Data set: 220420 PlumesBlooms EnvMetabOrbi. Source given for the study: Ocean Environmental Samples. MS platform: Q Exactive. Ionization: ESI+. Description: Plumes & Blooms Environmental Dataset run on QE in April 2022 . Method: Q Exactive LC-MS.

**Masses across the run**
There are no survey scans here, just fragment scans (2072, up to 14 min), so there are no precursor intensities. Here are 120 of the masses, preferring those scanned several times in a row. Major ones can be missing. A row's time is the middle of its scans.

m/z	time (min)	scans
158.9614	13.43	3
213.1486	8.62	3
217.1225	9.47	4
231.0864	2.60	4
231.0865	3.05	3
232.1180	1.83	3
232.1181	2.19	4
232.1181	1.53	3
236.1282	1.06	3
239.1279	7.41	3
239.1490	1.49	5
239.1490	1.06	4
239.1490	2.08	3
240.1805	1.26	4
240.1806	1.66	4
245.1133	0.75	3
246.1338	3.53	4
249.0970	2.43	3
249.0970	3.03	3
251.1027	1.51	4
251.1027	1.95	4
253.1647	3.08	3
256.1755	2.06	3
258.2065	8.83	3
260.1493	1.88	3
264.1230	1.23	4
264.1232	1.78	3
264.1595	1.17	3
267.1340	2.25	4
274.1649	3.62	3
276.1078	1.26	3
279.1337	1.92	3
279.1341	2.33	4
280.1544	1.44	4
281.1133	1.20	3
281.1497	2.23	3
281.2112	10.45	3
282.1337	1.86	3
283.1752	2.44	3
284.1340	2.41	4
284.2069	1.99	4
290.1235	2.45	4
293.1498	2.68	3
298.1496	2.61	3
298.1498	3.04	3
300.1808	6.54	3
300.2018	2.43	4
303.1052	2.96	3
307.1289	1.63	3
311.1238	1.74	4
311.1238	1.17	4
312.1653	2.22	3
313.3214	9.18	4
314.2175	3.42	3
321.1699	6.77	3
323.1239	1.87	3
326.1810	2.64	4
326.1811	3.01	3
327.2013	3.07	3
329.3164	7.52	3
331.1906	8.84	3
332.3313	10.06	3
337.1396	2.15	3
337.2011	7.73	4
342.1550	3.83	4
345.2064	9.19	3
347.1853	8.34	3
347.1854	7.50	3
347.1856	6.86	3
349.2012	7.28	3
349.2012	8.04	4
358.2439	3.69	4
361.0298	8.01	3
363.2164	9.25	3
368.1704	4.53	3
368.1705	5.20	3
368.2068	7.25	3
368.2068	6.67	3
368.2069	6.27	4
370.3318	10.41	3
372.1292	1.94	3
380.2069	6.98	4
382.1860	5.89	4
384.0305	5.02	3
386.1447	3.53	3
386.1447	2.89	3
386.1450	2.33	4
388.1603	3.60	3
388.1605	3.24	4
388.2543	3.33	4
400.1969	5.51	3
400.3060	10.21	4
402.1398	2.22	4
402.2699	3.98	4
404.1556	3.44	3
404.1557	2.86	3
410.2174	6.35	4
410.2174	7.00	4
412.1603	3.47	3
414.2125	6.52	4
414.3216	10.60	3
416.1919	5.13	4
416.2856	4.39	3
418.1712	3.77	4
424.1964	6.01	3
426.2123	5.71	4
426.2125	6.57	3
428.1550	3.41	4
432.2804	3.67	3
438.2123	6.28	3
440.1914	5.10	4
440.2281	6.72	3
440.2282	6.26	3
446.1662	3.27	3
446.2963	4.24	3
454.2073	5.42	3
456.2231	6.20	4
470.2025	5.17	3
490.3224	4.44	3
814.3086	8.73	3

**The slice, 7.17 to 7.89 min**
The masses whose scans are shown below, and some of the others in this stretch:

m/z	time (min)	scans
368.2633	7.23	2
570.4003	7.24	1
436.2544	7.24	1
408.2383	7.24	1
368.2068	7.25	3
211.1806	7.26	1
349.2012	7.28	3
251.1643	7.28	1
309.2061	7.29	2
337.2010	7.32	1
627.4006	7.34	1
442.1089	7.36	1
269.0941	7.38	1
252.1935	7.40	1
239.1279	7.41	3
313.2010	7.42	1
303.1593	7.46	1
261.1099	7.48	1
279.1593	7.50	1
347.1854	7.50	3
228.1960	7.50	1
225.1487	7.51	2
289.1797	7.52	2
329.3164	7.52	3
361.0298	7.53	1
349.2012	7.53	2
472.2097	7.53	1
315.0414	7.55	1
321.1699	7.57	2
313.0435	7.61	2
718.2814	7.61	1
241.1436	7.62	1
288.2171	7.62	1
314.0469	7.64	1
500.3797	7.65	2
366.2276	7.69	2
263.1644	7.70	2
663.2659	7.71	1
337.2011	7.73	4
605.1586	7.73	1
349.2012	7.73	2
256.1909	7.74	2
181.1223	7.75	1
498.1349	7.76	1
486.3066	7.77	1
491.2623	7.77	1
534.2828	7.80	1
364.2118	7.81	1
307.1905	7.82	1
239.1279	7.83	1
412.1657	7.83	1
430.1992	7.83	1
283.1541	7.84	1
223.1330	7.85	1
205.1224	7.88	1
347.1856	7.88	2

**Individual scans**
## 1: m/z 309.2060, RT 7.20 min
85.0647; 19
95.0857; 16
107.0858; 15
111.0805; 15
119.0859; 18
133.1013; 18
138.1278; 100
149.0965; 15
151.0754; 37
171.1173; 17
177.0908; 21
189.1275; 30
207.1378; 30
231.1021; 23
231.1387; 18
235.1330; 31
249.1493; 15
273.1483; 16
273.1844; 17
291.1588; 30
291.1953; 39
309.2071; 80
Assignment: Tentative composition C18H29O4+. (p = 0.84).
Peaks: 85.0647 C5H9O+; 95.0857 C7H11+; 107.0858 C8H11+; 111.0805 C7H11O+; 119.0859 C9H11+; 133.1013 C10H13+; 149.0965 C10H13O+; 151.0754 C9H11O2+; 177.0908 C11H13O2+; 189.1275 C13H17O+; 207.1378 C13H19O2+; 231.1387 C15H19O2+; 235.1330 C14H19O3+ loss of C4H10O; 249.1493 C15H21O3+ loss of C3H8O; 273.1844 C18H25O2+ loss of 2 H2O; 291.1953 C18H27O3+ loss of H2O; 309.2071 C18H29O4+ (precursor)

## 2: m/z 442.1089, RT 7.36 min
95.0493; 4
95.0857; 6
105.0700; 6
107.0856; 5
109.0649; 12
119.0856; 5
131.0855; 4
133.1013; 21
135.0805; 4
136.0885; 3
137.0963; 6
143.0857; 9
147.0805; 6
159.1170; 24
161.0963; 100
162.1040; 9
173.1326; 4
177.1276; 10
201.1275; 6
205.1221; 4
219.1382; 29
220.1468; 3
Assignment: By mass alone: 159.1170 C12H15+, 143.0857 C11H11+, 137.0963 C9H13O+, 133.1013 C10H13+, 109.0649 C7H9O+, 107.0856 C8H11+, 105.0700 C8H9+, 95.0857 C7H11+. Formula candidates: C17H20N3O11+, score 0.44. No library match.

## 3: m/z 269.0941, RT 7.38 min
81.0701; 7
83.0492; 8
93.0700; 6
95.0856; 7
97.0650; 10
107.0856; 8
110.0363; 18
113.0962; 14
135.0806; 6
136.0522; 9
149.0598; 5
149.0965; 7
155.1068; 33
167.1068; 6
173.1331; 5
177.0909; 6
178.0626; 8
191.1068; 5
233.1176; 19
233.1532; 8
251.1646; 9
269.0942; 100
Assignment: Precursor loses HCl to 233.1176. By mass alone: 173.1331 C13H17+, 167.1068 C10H15O2+, 155.1068 C9H15O2+, 149.0965 C10H13O+, 135.0806 C9H11O+, 113.0962 C7H13O+, 107.0856 C8H11+, 97.0650 C6H9O+, 95.0856 C7H11+, 93.0700 C7H9+, 83.0492 C5H7O+, 81.0701 C6H9+. Formula candidates: C14H18ClO3+, score 0.17. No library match.

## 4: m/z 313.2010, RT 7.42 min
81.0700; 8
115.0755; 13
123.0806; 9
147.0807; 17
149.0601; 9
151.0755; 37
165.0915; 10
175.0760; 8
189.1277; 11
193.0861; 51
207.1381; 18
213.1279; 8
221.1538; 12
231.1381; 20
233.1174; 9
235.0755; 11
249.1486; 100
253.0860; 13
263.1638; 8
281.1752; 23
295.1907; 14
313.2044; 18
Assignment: Likely formula C17H28O5 ([M+H]+, ion C17H29O5+). (p = 0.82).
Peaks: 81.0700 C6H9+; 115.0755 C6H11O2+; 123.0806 C8H11O+; 147.0807 C10H11O+; 149.0601 C9H9O2+; 151.0755 C9H11O2+; 165.0915 C10H13O2+; 207.1381 C13H19O2+; 213.1279 C15H17O+; 221.1538 C14H21O2+ loss of C3H8O3; 231.1381 C15H19O2+; 233.1174 C14H17O3+; 249.1486 C15H21O3+; 263.1638 C16H23O3+; 281.1752 C16H25O4+ loss of CH4O; 295.1907 C17H27O4+ loss of H2O; 313.2044 C17H29O5+ (precursor)
Possible structures for C17H28O5 [M+H]+ (probability): Arteether, CCOC1OC2OC3(C)CCC4C(C)CCC(C1C)C24OO3 0.11; methyl 9-(2-methoxy-3,4-dimethyl-5-oxofuran-2-yl)nonanoate, COC(=O)CCCCCCCCC1(OC)OC(=O)C(C)=C1C 0.10; not listed 0.79

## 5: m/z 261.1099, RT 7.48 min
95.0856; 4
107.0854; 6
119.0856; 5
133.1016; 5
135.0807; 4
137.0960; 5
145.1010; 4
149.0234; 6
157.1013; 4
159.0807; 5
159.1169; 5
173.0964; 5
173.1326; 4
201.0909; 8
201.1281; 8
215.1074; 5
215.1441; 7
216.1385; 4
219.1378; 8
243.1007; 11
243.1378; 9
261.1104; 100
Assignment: Likely formula C13H18O4 ([M+Na]+, ion C13H18NaO4+). (p = 0.86).
Peaks: 95.0856 C7H11+; 107.0854 C8H11+; 119.0856 C9H11+; 133.1016 C10H13+; 135.0807 C9H11O+; 137.0960 C9H13O+; 145.1010 C11H13+; 149.0234 C8H5O3+; 157.1013 C12H13+; 159.0807 C11H11O+; 159.1169 C12H15+; 173.0964 C12H13O+; 201.0909 C13H13O2+; 261.1104 C13H18NaO4+ (precursor)

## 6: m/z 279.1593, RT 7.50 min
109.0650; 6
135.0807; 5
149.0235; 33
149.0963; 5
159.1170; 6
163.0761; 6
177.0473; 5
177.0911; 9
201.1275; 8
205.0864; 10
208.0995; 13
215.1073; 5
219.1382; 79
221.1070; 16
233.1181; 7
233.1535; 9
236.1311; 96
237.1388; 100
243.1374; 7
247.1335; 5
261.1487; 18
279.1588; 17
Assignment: Ion formula C16H23O4+; adduct and structure open. Much of the strong signal is not assigned to this ion.

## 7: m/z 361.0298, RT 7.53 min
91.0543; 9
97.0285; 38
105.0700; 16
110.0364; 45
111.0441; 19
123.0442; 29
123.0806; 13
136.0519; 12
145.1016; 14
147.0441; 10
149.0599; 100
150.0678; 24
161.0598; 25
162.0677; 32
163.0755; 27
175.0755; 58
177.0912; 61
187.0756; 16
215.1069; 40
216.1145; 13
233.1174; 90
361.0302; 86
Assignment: By mass alone: 145.1016 C11H13+, 123.0806 C8H11O+, 123.0442 C7H7O2+, 111.0441 C6H7O2+, 105.0700 C8H9+, 97.0285 C5H5O2+, 91.0543 C7H7+. No confident formula. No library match.

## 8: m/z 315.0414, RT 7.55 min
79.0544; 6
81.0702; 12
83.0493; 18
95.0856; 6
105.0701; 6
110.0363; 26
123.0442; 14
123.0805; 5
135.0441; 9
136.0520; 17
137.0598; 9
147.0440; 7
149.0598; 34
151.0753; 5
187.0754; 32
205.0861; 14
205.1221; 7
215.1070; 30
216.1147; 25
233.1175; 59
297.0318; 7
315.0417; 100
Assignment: Precursor loses H2O to 297.0318. By mass alone: 123.0442 C7H7O2+, 105.0701 C8H9+, 95.0856 C7H11+, 83.0493 C5H7O+, 81.0702 C6H9+, 79.0544 C6H7+. No confident formula. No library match.

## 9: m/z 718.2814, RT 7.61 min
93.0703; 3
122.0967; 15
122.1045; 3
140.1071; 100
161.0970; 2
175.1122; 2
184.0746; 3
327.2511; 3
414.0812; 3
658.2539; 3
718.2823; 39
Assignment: By mass alone: 140.1071 C8H14NO+, 122.0967 C8H12N+. No confident formula. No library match.

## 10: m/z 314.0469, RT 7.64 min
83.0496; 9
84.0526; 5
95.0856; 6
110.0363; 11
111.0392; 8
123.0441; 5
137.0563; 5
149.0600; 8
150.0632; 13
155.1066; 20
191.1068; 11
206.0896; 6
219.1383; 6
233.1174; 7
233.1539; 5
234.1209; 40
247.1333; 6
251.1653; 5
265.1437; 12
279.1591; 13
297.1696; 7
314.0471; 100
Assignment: By mass alone: 123.0441 C7H7O2+, 95.0856 C7H11+, 83.0496 C5H7O+. No confident formula. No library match.

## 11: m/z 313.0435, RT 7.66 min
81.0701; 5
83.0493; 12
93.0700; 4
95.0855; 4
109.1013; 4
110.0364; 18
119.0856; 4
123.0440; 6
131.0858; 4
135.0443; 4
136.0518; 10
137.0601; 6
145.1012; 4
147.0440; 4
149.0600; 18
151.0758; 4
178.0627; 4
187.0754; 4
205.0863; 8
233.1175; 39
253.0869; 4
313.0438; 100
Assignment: By mass alone: 123.0440 C7H7O2+, 109.1013 C8H13+, 95.0855 C7H11+, 93.0700 C7H9+, 83.0493 C5H7O+, 81.0701 C6H9+. Formula candidates: C14H18BrO3+, score 0.16. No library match.

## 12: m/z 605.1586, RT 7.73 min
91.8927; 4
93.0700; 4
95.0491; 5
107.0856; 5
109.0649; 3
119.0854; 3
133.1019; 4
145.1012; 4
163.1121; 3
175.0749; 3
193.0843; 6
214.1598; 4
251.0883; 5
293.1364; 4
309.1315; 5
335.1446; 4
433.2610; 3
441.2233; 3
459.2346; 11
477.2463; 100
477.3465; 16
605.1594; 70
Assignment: By mass alone: 107.0856 C8H11+, 95.0491 C6H7O+. No confident formula. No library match.

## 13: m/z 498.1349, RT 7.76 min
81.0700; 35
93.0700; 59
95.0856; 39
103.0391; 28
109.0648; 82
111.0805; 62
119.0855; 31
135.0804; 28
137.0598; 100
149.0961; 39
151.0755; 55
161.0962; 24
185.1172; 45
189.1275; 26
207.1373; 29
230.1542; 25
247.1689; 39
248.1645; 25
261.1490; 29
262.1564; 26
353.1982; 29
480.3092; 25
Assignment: By mass alone: 151.0755 C9H11O2+, 149.0961 C10H13O+, 137.0598 C8H9O2+, 135.0804 C9H11O+, 119.0855 C9H11+, 111.0805 C7H11O+, 109.0648 C7H9O+, 103.0391 C4H7O3+, 95.0856 C7H11+, 93.0700 C7H9+, 81.0700 C6H9+. Formula candidates: C20H24N3O12+, score 0.10. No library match.

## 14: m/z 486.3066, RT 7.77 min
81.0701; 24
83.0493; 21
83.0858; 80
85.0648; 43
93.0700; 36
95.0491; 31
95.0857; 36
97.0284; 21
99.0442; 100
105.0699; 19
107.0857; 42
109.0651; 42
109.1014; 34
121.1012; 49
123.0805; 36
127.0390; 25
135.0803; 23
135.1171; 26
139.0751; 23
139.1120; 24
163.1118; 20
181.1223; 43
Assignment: Tentative composition C25H44NO8+. (p = 0.81).
Peaks: 81.0701 C6H9+; 83.0493 C5H7O+; 83.0858 C6H11+; 85.0648 C5H9O+; 93.0700 C7H9+; 95.0491 C6H7O+; 95.0857 C7H11+; 97.0284 C5H5O2+; 99.0442 C5H7O2+; 105.0699 C8H9+; 107.0857 C8H11+; 109.0651 C7H9O+; 109.1014 C8H13+; 121.1012 C9H13+; 123.0805 C8H11O+; 127.0390 C6H7O3+; 135.0803 C9H11O+; 135.1171 C10H15+; 139.0751 C8H11O2+; 139.1120 C9H15O+; 163.1118 C11H15O+; 181.1223 C11H17O2+

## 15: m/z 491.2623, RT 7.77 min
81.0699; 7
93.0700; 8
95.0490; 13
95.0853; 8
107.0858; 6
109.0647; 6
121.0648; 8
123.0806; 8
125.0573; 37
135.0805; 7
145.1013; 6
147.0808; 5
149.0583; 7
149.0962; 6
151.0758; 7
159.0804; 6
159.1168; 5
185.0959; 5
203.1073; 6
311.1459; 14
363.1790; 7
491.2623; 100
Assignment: Tentative composition C25H40NaO8+. (p = 0.57).
Peaks: 81.0699 C6H9+; 93.0700 C7H9+; 95.0490 C6H7O+; 95.0853 C7H11+; 107.0858 C8H11+; 109.0647 C7H9O+; 121.0648 C8H9O+; 123.0806 C8H11O+; 125.0573 C5H10NaO2+; 135.0805 C9H11O+; 145.1013 C11H13+; 147.0808 C10H11O+; 149.0583 C7H10NaO2+; 149.0962 C10H13O+; 151.0758 C9H11O2+; 159.0804 C11H11O+; 159.1168 C12H15+; 185.0959 C13H13O+; 203.1073 C13H15O2+; 311.1459 C14H24NaO6+; 363.1790 C18H28NaO6+; 491.2623 C25H40NaO8+ (precursor)

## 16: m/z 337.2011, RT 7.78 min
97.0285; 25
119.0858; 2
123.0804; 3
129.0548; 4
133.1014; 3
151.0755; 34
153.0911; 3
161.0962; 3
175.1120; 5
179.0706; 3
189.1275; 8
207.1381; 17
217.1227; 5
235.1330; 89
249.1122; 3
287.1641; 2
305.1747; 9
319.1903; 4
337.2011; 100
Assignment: Likely formula C19H28O5 ([M+H]+, ion C19H29O5+). (p = 0.83).
Peaks: 97.0285 C5H5O2+; 129.0548 C6H9O3+; 151.0755 C9H11O2+; 175.1120 C12H15O+; 189.1275 C13H17O+; 207.1381 C13H19O2+; 217.1227 C14H17O2+; 235.1330 C14H19O3+; 305.1747 C18H25O4+ loss of CH4O; 319.1903 C19H27O4+ loss of H2O; 337.2011 C19H29O5+ (precursor)

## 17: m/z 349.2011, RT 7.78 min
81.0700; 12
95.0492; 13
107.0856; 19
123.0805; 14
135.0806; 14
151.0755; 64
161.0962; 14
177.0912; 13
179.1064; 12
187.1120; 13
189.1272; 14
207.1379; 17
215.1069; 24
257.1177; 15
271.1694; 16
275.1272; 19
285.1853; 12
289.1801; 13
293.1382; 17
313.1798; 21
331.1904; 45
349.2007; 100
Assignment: Ion formula C20H29O5+; adduct and structure open. (p = 1.00).
Peaks: 81.0700 C6H9+; 95.0492 C6H7O+; 107.0856 C8H11+; 123.0805 C8H11O+; 135.0806 C9H11O+; 151.0755 C9H11O2+; 161.0962 C11H13O+; 177.0912 C11H13O2+; 179.1064 C11H15O2+; 187.1120 C13H15O+; 189.1272 C13H17O+; 207.1379 C13H19O2+; 215.1069 C14H15O2+; 271.1694 C18H23O2+ loss of C2H6O3; 275.1272 C16H19O4+ loss of C4H10O; 285.1853 C19H25O2+ loss of CH2O2 + H2O; 289.1801 C18H25O3+ loss of C2H4O2; 293.1382 C16H21O5+ loss of C4H8; 313.1798 C20H25O3+ loss of 2 H2O; 331.1904 C20H27O4+ loss of H2O; 349.2007 C20H29O5+ (precursor)

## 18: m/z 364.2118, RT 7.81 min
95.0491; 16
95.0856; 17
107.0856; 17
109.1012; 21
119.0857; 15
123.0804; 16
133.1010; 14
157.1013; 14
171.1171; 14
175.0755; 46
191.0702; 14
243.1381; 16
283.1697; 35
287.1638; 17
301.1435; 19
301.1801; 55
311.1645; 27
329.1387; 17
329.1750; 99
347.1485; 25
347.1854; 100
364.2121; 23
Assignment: Ion formula C20H30NO5+; adduct and structure open. (p = 1.00).
Peaks: 95.0491 C6H7O+; 95.0856 C7H11+; 107.0856 C8H11+; 109.1012 C8H13+; 119.0857 C9H11+; 123.0804 C8H11O+; 133.1010 C10H13+; 157.1013 C12H13+; 171.1171 C13H15+; 175.0755 C11H11O2+; 191.0702 C11H11O3+; 243.1381 C16H19O2+; 283.1697 C19H23O2+; 287.1638 C18H23O3+ loss of C2H7NO2; 301.1435 C18H21O4+; 301.1801 C19H25O3+ loss of CH5NO2; 311.1645 C20H23O3+ loss of 2 H2O + NH3; 329.1750 C20H25O4+ loss of H2O + NH3; 347.1854 C20H27O5+ loss of NH3; 364.2121 C20H30NO5+ (precursor)

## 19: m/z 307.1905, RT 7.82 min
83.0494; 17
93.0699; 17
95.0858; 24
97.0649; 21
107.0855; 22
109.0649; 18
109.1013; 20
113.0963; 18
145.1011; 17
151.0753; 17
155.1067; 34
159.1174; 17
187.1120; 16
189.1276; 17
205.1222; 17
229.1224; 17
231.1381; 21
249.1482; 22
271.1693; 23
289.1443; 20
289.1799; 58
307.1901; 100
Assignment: Ion formula C18H27O4+; adduct and structure open. (p = 1.00).
Peaks: 83.0494 C5H7O+; 93.0699 C7H9+; 95.0858 C7H11+; 97.0649 C6H9O+; 107.0855 C8H11+; 109.0649 C7H9O+; 109.1013 C8H13+; 113.0963 C7H13O+; 145.1011 C11H13+; 151.0753 C9H11O2+; 155.1067 C9H15O2+; 159.1174 C12H15+; 187.1120 C13H15O+; 189.1276 C13H17O+; 205.1222 C13H17O2+; 229.1224 C15H17O2+; 231.1381 C15H19O2+ loss of C3H8O2; 249.1482 C15H21O3+ loss of C3H6O; 271.1693 C18H23O2+ loss of 2 H2O; 289.1799 C18H25O3+ loss of H2O; 307.1901 C18H27O4+ (precursor)

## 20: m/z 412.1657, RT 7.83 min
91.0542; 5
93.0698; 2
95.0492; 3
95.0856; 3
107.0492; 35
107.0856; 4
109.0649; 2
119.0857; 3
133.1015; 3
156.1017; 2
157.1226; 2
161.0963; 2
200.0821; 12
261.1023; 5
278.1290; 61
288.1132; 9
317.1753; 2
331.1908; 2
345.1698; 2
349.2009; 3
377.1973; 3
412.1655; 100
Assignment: Formula C25H21N3O3, ion [M+H]+. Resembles Coelenteramide (c1(Cc2ccccc2)nc(-c2ccc(O)cc2)cnc1N=C(O)Cc1ccc(O)cc1) but not peak for peak; possibly an isomer.
Peaks: 91.0542 C7H7+; 107.0492 C7H7O+; 200.0821 C11H10N3O+; 261.1023 C17H13N2O+; 278.1290 C17H16N3O+; 288.1132 C18H14N3O+; 412.1655 C25H22N3O3+ (precursor)

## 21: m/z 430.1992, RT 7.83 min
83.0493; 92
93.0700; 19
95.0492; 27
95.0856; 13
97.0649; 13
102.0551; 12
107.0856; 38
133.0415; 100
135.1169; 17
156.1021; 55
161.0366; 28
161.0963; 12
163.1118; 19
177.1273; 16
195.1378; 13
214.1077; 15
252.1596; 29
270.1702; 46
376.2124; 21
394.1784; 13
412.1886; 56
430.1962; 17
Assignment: Precursor loses H2O to 412.1886, 2 H2O to 394.1784. Formula candidates: C20H33NO7P+, score 0.90. Top candidate: [M+H]+ of C20H32NO7P. Assuming C20H33NO7P+: peaks explained: 412.1886 C20H31NO6P+, 394.1784 C20H29NO5P+, 270.1702 C14H24NO4+, 252.1596 C14H22NO3+, 214.1077 C10H16NO4+, 195.1378 C12H19O2+, 177.1273 C12H17O+, 163.1118 C11H15O+, 161.0963 C11H13O+, 161.0366 C6H10O3P+, 156.1021 C8H14NO2+, 135.1169 C10H15+, 107.0856 C8H11+, 102.0551 C4H8NO2+, 97.0649 C6H9O+, 95.0856 C7H11+, 95.0492 C6H7O+, 93.0700 C7H9+, 83.0493 C5H7O+. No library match.

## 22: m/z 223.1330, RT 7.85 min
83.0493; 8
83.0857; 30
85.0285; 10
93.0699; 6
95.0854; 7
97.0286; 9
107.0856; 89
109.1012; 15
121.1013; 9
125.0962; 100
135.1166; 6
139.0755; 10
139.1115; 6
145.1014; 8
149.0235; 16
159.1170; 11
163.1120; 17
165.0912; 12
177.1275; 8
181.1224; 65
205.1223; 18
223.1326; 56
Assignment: Ion formula C13H19O3+; adduct and structure open. (p = 1.00).
Peaks: 83.0493 C5H7O+; 83.0857 C6H11+; 85.0285 C4H5O2+; 93.0699 C7H9+; 95.0854 C7H11+; 97.0286 C5H5O2+; 107.0856 C8H11+; 109.1012 C8H13+; 121.1013 C9H13+; 125.0962 C8H13O+ loss of C5H6O2; 135.1166 C10H15+ loss of C3H4O3; 139.0755 C8H11O2+ loss of C5H8O; 139.1115 C9H15O+ loss of C4H4O2; 145.1014 C11H13+ loss of C2H6O3; 159.1170 C12H15+ loss of CH2O2 + H2O; 163.1120 C11H15O+ loss of C2H4O2; 165.0912 C10H13O2+ loss of C3H6O; 177.1275 C12H17O+ loss of CH2O2; 181.1224 C11H17O2+ loss of C2H2O; 205.1223 C13H17O2+ loss of H2O; 223.1326 C13H19O3+ (precursor)

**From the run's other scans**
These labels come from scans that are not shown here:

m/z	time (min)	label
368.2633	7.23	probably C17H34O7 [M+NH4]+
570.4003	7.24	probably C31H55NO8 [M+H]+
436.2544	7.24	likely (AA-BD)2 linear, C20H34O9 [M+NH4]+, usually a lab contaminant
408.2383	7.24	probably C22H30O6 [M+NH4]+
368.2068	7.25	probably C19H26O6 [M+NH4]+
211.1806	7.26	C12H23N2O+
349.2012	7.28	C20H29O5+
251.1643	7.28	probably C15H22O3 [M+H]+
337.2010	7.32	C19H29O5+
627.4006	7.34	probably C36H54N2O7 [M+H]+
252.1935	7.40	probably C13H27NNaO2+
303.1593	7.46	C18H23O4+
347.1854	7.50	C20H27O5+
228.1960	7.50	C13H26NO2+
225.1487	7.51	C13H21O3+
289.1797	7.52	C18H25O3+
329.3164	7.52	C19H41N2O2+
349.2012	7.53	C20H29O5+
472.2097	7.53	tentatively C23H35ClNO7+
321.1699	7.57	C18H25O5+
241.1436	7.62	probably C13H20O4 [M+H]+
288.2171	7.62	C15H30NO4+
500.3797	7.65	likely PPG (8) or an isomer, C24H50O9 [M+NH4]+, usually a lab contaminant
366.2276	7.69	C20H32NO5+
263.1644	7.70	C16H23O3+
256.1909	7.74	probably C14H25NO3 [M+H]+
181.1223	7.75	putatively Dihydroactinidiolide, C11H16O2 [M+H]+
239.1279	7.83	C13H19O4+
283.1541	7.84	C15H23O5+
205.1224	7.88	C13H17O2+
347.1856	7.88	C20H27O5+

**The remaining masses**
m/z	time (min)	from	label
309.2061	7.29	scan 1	tentatively C18H29O4+
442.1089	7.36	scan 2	unlabelled
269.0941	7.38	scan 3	unlabelled
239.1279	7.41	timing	probably [M+H]+ of the molecule that gives 261.1099 (C13H18O4)
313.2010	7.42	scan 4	probably C17H28O5 [M+H]+
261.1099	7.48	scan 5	probably C13H18O4 [M+Na]+
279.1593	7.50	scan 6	probably C16H23O4+ (the spectrum may be mixed)
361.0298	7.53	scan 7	unlabelled
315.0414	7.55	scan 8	unlabelled
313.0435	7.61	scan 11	unlabelled
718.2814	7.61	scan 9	unlabelled
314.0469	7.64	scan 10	unlabelled
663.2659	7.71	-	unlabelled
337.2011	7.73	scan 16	probably C19H28O5 [M+H]+
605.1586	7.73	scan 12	unlabelled
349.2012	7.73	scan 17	C20H29O5+
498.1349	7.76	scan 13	unlabelled
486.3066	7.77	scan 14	tentatively C25H44NO8+
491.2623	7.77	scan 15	tentatively C25H40NaO8+
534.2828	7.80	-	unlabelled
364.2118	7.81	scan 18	C20H30NO5+
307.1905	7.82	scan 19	C18H27O4+
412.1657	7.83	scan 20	tentatively Coelenteramide or an isomer, C25H21N3O3 [M+H]+
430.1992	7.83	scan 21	unlabelled
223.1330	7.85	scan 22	C13H19O3+

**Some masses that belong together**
- At 7.48 min, 2 masses probably come from one molecule, C13H18O4: 261.1099 [M+Na]+ and 239.1279 [M+H]+.